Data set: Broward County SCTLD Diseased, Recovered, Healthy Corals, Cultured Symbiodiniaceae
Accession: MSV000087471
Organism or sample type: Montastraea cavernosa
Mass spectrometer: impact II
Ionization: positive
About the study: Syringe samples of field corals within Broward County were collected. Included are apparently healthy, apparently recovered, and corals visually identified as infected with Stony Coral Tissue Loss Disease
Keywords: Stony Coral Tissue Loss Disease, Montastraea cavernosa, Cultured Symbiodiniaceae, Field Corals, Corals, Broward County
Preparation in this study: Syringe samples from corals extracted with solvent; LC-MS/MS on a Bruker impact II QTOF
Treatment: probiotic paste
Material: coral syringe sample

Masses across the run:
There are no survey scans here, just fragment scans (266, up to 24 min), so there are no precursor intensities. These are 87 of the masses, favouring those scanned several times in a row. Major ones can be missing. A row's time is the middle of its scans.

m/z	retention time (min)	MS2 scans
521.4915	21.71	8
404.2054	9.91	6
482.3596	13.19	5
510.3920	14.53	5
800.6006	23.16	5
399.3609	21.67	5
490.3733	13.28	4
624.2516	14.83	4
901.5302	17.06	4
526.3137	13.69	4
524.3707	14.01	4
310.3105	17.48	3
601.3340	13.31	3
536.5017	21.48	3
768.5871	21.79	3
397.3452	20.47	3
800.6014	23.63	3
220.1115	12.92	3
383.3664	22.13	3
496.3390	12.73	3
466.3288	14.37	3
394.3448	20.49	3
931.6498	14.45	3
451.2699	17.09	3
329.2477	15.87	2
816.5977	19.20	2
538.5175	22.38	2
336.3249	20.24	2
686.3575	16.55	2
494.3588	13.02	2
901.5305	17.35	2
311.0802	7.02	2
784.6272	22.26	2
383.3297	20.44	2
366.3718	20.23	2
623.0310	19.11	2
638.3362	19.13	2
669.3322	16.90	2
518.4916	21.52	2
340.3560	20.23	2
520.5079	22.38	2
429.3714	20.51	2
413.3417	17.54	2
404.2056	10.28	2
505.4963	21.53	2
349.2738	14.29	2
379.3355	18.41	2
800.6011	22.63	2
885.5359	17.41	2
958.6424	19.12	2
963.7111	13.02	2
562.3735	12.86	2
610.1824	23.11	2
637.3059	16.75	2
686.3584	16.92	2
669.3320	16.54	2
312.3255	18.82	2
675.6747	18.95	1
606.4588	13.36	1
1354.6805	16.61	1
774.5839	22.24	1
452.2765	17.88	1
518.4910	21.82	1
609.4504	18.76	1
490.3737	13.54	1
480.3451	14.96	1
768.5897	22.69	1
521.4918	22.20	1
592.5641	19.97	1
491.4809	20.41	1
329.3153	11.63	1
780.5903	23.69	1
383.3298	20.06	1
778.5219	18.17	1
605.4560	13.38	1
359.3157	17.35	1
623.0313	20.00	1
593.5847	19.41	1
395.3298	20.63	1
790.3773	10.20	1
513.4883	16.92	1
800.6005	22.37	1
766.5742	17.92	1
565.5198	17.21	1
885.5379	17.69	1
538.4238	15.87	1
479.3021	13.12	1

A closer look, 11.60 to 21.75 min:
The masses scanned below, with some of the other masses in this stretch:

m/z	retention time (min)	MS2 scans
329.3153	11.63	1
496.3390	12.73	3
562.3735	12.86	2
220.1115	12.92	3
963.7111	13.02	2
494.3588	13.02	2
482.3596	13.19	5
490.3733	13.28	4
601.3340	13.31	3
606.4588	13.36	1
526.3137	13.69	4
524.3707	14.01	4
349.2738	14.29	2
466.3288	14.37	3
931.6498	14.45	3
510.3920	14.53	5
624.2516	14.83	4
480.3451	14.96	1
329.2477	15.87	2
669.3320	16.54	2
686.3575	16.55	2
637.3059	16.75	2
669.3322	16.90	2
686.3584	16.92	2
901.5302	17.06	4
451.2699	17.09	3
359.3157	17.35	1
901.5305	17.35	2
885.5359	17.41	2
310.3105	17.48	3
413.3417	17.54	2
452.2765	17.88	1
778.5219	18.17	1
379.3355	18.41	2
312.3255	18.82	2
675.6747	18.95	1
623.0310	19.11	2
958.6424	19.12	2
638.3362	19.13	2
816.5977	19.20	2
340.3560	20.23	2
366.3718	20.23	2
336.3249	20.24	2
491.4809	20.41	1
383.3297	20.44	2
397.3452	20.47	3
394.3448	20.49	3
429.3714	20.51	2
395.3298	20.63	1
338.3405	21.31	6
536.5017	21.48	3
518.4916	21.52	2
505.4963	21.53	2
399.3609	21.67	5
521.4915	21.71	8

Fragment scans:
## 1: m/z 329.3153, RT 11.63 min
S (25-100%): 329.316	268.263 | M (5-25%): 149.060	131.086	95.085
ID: Ion formula probably C19H41N2O2+. (p = 0.90).
Fragment ions:
- m/z 329.316 C19H41N2O2+ precursor
- m/z 268.263 C17H34NO+
- m/z 131.086 C10H11+
- m/z 95.085 C7H11+
Candidates for C19H40N2O2 [M+H]+, with the chance of each:
- N,N-dimethyl-3-(tetradecanoylamino)propan-1-amine oxide, CCCCCCCCCCCCCC(=O)NCCC[N+](C)(C)[O-]: 0.43
- N-[2-(2-hydroxyethylamino)ethyl]pentadecanamide, CCCCCCCCCCCCCCC(=O)NCCNCCO: 0.04
- 6-(2-hydroxyethylamino)-N-undecylhexanamide, CCCCCCCCCCCNC(=O)CCCCCNCCO: 0.03
- something else: 0.50

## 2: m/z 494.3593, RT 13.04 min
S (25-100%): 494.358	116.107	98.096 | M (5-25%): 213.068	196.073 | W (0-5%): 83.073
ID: Ion formula probably C25H53NO6P+. (p = 0.53). Likely class: Glycerophospholipids.
Fragment ions:
- m/z 494.358 C25H53NO6P+ precursor
- m/z 196.073 C6H15NO4P+
- m/z 116.107 C6H14NO+
- m/z 98.096 C6H12N+

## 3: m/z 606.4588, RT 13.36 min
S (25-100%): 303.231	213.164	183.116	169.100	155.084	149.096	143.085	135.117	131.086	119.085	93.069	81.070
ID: Ion formula C40H61O4+; adduct and structure open. The selected precursor is its M+1 isotope peak. (p = 0.96)

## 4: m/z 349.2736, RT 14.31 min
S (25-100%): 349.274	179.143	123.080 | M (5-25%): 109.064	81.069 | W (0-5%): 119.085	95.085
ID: Tentatively 12,15-Epoxy-13,14-dimethyleicosa-10,12,14-trienoic acid, CCCCCc1oc(C=CCCCCCCCCC(=O)O)c(C)c1C or a related isomer (C22H36O3, [M+H]+). (p = 0.53).
Fragment ions:
- m/z 349.274 C22H37O3+ precursor
- m/z 179.143 C12H19O+
- m/z 123.080 C8H11O+
- m/z 119.085 C9H11+
- m/z 109.064 C7H9O+
- m/z 95.085 C7H11+
- m/z 81.069 C6H9+

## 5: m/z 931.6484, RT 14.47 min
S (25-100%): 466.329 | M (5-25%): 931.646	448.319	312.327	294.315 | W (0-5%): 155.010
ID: Ion formula probably C46H97N2O12P2+. (p = 0.80).
Fragment ions:
- m/z 931.646 C46H97N2O12P2+ precursor
- m/z 294.315 C20H40N+
- m/z 155.010 C3H8O5P+

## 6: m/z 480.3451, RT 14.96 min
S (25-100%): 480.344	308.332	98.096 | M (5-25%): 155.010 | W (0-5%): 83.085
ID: C24H51NO6P+; most likely C24H50NO6P as [M+H]+. No structure assigned.

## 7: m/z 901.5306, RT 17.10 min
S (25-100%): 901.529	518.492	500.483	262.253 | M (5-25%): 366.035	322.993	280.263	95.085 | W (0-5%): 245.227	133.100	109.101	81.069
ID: Low-mass fragments fit 109.101 C8H13+, 95.085 C7H11+.

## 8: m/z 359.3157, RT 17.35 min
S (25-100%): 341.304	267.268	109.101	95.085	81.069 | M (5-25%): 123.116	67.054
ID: Probably MG 18:0, C21H42O4, as [M+H]+. (p = 0.72).
Fragment ions:
- m/z 341.304 C21H41O3+
- m/z 267.268 C18H35O+
- m/z 123.116 C9H15+
- m/z 109.101 C8H13+
- m/z 95.085 C7H11+
- m/z 81.069 C6H9+
- m/z 67.054 C5H7+

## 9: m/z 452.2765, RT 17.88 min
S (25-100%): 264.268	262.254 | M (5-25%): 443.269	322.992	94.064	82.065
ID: Ion formula probably C21H43NO7P+. (p = 0.64).
Fragment ions:
- m/z 264.268 C18H34N+
- m/z 94.064 C6H8N+
- m/z 82.065 C5H8N+
Candidates for C21H42NO7P [M+H]+, with the chance of each:
- CCCCCCCCCCCCCC=CC(O)C(COP(=O)(O)OCCO)NC=O: 0.46
- something else: 0.54

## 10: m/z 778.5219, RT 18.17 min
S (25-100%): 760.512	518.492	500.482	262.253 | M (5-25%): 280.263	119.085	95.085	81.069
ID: Low-mass fragments fit 119.085 C9H11+, 95.085 C7H11+, 81.069 C6H9+.

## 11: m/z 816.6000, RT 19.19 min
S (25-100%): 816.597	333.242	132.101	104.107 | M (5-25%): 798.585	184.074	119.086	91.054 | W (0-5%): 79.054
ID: Precursor loses H2O to 798.585. Low-mass fragments fit 132.101 C6H14NO2+, 104.107 C5H14NO+, 91.054 C7H7+.

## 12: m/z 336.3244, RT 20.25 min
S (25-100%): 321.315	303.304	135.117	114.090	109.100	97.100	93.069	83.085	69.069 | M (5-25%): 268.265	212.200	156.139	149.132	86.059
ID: Ion formula probably C22H42NO+. (p = 0.90).
Fragment ions:
- m/z 212.200 C13H26NO+
- m/z 149.132 C11H17+
- m/z 135.117 C10H15+
- m/z 114.090 C6H12NO+
- m/z 109.100 C8H13+
- m/z 97.100 C7H13+
- m/z 93.069 C7H9+
- m/z 86.059 C4H8NO+
- m/z 83.085 C6H11+
- m/z 69.069 C5H9+

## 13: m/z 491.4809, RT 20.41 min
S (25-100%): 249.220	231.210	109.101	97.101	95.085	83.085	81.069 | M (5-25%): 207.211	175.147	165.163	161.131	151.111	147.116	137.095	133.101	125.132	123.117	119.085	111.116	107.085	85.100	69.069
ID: Ranked ion formulas (unconfirmed): C33H63O2+ 0.87. Under C33H63O2+: fragment formulas: 249.220 C17H29O+, 231.210 C17H27+, 207.211 C15H27+, 175.147 C13H19+, 165.163 C12H21+, 161.131 C12H17+, 151.111 C10H15O+, 147.116 C11H15+, 137.095 C9H13O+, 133.101 C10H13+, 125.132 C9H17+, 123.117 C9H15+, 119.085 C9H11+, 111.116 C8H15+, 109.101 C8H13+, 107.085 C8H11+, 97.101 C7H13+, 95.085 C7H11+, 85.100 C6H13+, 83.085 C6H11+, 81.069 C6H9+, 69.069 C5H9+.

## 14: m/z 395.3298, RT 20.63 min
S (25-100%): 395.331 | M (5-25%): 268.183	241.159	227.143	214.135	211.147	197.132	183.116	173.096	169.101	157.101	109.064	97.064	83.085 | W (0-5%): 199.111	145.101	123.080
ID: C28H43O+; most likely C28H42O as [M+H]+. No structure assigned. (p = 0.82). Likely class: Steroids and steroid derivatives.
Fragment ions:
- m/z 395.331 C28H43O+ precursor
- m/z 241.159 C17H21O+
- m/z 214.135 C15H18O+•
- m/z 211.147 C16H19+
- m/z 199.111 C14H15O+
- m/z 197.132 C15H17+
- m/z 183.116 C14H15+
- m/z 173.096 C12H13O+
- m/z 169.101 C13H13+
- m/z 157.101 C12H13+
- m/z 145.101 C11H13+
- m/z 123.080 C8H11O+
- m/z 109.064 C7H9O+
- m/z 97.064 C6H9O+
- m/z 83.085 C6H11+
Candidates for C28H42O [M+H]+, with the chance of each:
- CC(C)C(C)CCC(C)C1CCC2=C3C=CC4=CC(=O)CCC4(C)C3CCC21C: 0.29
- Cc1c2c(cc3c1CCC1(C)C3CCC1C(C)CCC(C)C(C)C)CCC(=O)C2: 0.20
- Cc1c2c(cc3c1CCC1(C)C3C(=O)CC1C(C)CCC(C)C(C)C)CCCC2: 0.03
- something else: 0.48

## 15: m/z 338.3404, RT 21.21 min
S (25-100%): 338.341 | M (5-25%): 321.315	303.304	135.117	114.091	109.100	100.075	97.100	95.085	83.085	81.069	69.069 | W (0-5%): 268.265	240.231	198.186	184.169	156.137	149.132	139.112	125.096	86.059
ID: Tentative: FA 22:1 amide (C22H43NO, [M+H]+). Class: fatty acid amide.
Fragment ions:
- m/z 338.341 C22H44NO+ precursor
- m/z 321.315 C22H41O+
- m/z 303.304 C22H39+
- m/z 149.132 C11H17+
- m/z 135.117 C10H15+
- m/z 114.091 C6H12NO+
- m/z 109.100 C8H13+
- m/z 100.075 C5H10NO+
- m/z 97.100 C7H13+
- m/z 95.085 C7H11+
- m/z 83.085 C6H11+
- m/z 81.069 C6H9+
- m/z 69.069 C5H9+

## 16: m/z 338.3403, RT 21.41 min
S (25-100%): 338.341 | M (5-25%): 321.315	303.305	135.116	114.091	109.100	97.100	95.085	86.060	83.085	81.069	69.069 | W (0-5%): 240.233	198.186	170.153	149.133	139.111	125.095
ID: C22H43NO, [M+H]+: FA 22:1 amide or an isomer (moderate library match). Class: fatty acid amide.
Fragment ions:
- m/z 338.341 C22H44NO+ precursor
- m/z 321.315 C22H41O+
- m/z 303.305 C22H39+
- m/z 149.133 C11H17+
- m/z 135.116 C10H15+
- m/z 114.091 C6H12NO+
- m/z 109.100 C8H13+
- m/z 97.100 C7H13+
- m/z 95.085 C7H11+
- m/z 83.085 C6H11+
- m/z 81.069 C6H9+
- m/z 69.069 C5H9+

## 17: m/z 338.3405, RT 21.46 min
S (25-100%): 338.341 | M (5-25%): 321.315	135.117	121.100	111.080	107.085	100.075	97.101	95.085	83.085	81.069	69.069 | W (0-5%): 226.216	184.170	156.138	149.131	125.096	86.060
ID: Tentative: FA 22:1 amide (C22H43NO, [M+H]+). Double-bond position and branching are not determined. Class: fatty acid amide.
Fragment ions:
- m/z 338.341 C22H44NO+ precursor
- m/z 321.315 C22H41O+
- m/z 149.131 C11H17+
- m/z 135.117 C10H15+
- m/z 125.096 C8H13O+
- m/z 121.100 C9H13+
- m/z 111.080 C7H11O+
- m/z 107.085 C8H11+
- m/z 100.075 C5H10NO+
- m/z 97.101 C7H13+
- m/z 95.085 C7H11+
- m/z 83.085 C6H11+
- m/z 81.069 C6H9+
- m/z 69.069 C5H9+

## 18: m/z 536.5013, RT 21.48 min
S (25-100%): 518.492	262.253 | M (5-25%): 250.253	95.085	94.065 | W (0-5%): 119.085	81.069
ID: C34H66NO3+; most likely C34H65NO3 as [M+H]+. No structure assigned. (p = 0.94).
Fragment ions:
- m/z 518.492 C34H64NO2+
- m/z 262.253 C18H32N+
- m/z 95.085 C7H11+
- m/z 94.065 C6H8N+
- m/z 81.069 C6H9+

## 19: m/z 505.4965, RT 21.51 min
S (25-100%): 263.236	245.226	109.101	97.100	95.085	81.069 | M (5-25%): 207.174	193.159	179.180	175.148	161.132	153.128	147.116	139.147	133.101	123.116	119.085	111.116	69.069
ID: Ion formula C34H65O2+; adduct and structure open. (p = 0.96). Likely class: Fatty Acyls.
Fragment ions:
- m/z 263.236 C18H31O+
- m/z 245.226 C18H29+
- m/z 207.174 C14H23O+
- m/z 175.148 C13H19+
- m/z 161.132 C12H17+
- m/z 147.116 C11H15+
- m/z 139.147 C10H19+
- m/z 133.101 C10H13+
- m/z 123.116 C9H15+
- m/z 119.085 C9H11+
- m/z 111.116 C8H15+
- m/z 109.101 C8H13+
- m/z 97.100 C7H13+
- m/z 95.085 C7H11+
- m/z 81.069 C6H9+
- m/z 69.069 C5H9+

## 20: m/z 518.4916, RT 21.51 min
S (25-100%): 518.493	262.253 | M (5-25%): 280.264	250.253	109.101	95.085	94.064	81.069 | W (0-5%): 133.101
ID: Comes out with scan 18, and together they fit one molecule, C34H65NO3, as [M+H]+ there and [M+H-H2O]+ here. So this ion is probably C34H64NO2+.
Fragment ions:
- m/z 518.493 C34H64NO2+ precursor
- m/z 280.264 C18H34NO+
- m/z 262.253 C18H32N+
- m/z 250.253 C17H32N+
- m/z 109.101 C8H13+
- m/z 95.085 C7H11+
- m/z 94.064 C6H8N+
- m/z 81.069 C6H9+

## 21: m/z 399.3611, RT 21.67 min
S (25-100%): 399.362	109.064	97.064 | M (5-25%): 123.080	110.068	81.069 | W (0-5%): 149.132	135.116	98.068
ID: Tentatively CCC(C)CCCC(C)C1CCC2C3CCC4=CC(=O)CCC4(C)C3CCC12C or a related isomer (C28H46O, [M+H]+). (p = 0.50). Likely class: Steroids and steroid derivatives.
Fragment ions:
- m/z 399.362 C28H47O+ precursor
- m/z 123.080 C8H11O+
- m/z 109.064 C7H9O+
- m/z 97.064 C6H9O+
- m/z 81.069 C6H9+

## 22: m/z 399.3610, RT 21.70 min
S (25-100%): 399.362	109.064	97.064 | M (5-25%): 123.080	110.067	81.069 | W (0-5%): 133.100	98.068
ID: Tentatively CCC(C)CCCC(C)C1CCC2C3CCC4=CC(=O)CCC4(C)C3CCC12C or a related isomer (C28H46O, [M+H]+). (p = 0.51). Likely class: Steroids and steroid derivatives.
Fragment ions:
- m/z 399.362 C28H47O+ precursor
- m/z 123.080 C8H11O+
- m/z 109.064 C7H9O+
- m/z 97.064 C6H9O+
- m/z 81.069 C6H9+

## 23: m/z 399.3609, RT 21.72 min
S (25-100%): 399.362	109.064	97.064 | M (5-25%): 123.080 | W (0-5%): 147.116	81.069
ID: Ion formula C28H47O+; adduct and structure open. (p = 1.00). Likely class: Steroids and steroid derivatives.
Fragment ions:
- m/z 399.362 C28H47O+ precursor
- m/z 123.080 C8H11O+
- m/z 109.064 C7H9O+
- m/z 97.064 C6H9O+
- m/z 81.069 C6H9+

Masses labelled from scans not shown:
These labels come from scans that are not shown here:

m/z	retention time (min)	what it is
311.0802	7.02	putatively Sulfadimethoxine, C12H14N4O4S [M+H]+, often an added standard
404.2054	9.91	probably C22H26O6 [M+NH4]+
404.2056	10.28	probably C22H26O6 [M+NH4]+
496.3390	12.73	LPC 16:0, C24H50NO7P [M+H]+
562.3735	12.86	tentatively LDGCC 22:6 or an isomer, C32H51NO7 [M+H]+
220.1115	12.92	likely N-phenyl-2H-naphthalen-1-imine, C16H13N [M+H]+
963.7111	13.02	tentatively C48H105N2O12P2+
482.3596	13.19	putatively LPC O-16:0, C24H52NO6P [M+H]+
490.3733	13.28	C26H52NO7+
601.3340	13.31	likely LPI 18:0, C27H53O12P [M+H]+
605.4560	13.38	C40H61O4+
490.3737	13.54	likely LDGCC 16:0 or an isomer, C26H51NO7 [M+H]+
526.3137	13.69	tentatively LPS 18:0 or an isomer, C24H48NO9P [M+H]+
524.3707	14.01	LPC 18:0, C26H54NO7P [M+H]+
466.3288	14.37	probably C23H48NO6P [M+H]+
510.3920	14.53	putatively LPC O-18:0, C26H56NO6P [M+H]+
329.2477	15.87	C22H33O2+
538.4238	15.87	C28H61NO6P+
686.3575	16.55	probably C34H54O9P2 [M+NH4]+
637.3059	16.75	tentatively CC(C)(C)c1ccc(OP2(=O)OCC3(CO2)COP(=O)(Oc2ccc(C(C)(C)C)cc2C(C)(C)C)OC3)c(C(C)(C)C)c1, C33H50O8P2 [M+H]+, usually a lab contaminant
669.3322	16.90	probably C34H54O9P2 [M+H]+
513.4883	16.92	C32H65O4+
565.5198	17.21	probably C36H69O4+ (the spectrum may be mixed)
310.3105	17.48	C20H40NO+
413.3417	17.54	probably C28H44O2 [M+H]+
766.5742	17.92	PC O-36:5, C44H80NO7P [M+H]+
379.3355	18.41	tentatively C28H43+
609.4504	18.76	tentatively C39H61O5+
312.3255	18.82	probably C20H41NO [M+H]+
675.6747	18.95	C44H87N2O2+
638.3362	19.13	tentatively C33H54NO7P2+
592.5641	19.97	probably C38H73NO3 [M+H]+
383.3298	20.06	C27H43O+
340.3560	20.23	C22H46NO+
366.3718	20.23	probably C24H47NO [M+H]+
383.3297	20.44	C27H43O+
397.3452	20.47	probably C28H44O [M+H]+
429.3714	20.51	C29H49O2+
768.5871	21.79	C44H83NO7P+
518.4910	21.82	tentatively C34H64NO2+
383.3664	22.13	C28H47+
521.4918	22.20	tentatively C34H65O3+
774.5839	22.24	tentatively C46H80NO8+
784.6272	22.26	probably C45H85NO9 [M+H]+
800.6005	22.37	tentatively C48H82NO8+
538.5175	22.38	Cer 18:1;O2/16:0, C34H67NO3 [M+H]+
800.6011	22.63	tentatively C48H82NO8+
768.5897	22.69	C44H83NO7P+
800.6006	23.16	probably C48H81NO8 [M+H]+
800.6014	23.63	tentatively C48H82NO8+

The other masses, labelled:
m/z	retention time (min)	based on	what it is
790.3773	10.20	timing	probably [2M+NH4]+ of the molecule that gives 404.2056 (C22H26O6)
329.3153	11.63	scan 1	tentatively C19H41N2O2+
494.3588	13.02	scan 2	tentatively C25H53NO6P+
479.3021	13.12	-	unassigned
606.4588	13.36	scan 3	perhaps an isotope peak of C40H61O4+
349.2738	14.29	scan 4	tentatively 12,15-Epoxy-13,14-dimethyleicosa-10,12,14-trienoic acid or an isomer, C22H36O3 [M+H]+
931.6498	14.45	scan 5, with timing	probably [2M+H]+ of the molecule that gives 466.3288 (C23H48NO6P)
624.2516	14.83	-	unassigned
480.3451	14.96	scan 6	probably C24H50NO6P [M+H]+
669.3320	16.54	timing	probably [M+H]+ of the molecule that gives 686.3575 (C34H54O9P2)
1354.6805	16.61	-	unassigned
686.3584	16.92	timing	probably [M+NH4]+ of the molecule that gives 669.3322 (C34H54O9P2)
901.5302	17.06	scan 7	unassigned
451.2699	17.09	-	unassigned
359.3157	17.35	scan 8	likely MG 18:0, C21H42O4 [M+H]+
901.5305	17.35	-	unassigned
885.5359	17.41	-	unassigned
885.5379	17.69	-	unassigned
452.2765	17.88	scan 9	tentatively C21H43NO7P+
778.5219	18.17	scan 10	unassigned
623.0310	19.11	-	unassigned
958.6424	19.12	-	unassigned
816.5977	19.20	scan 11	unassigned
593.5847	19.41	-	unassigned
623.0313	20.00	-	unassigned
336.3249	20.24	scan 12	tentatively C22H42NO+
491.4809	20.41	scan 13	unassigned
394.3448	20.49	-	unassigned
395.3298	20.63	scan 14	probably C28H42O [M+H]+
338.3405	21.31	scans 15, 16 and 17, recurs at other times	tentatively FA 22:1 amide or an isomer, C22H43NO [M+H]+, usually a lab contaminant (perhaps background, or a peak's tail)
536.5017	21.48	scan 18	probably C34H65NO3 [M+H]+
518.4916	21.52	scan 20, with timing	probably [M+H-H2O]+ of the molecule that gives 536.5017 (C34H65NO3)
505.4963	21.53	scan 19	C34H65O2+
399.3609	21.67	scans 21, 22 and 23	tentatively CCC(C)CCCC(C)C1CCC2C3CCC4=CC(=O)CCC4(C)C3CCC12C or an isomer, C28H46O [M+H]+
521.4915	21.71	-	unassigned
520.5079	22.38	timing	probably [M+H-H2O]+ of the molecule that gives 538.5175 (Cer 18:1;O2/16:0)
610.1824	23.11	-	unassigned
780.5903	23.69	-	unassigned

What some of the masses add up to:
- At 10.28 min, 2 masses probably come from one molecule, C22H26O6: 404.2056 [M+NH4]+ and 790.3773 [2M+NH4]+.
- At 14.37 min, 2 masses probably come from one molecule, C23H48NO6P: 466.3288 [M+H]+ and 931.6498 [2M+H]+.
- At 16.55 min, 2 masses probably come from one molecule, C34H54O9P2: 686.3575 [M+NH4]+ and 669.3320 [M+H]+.
- At 16.90 min, 2 masses probably come from one molecule, C34H54O9P2: 669.3322 [M+H]+ and 686.3584 [M+NH4]+.
- At 21.48 min, 2 masses probably come from one molecule, C34H65NO3: 536.5017 [M+H]+ and 518.4916 [M+H-H2O]+.
- At 22.38 min, 2 masses probably come from one molecule, Cer 18:1;O2/16:0 (C34H67NO3): 538.5175 [M+H]+ and 520.5079 [M+H-H2O]+.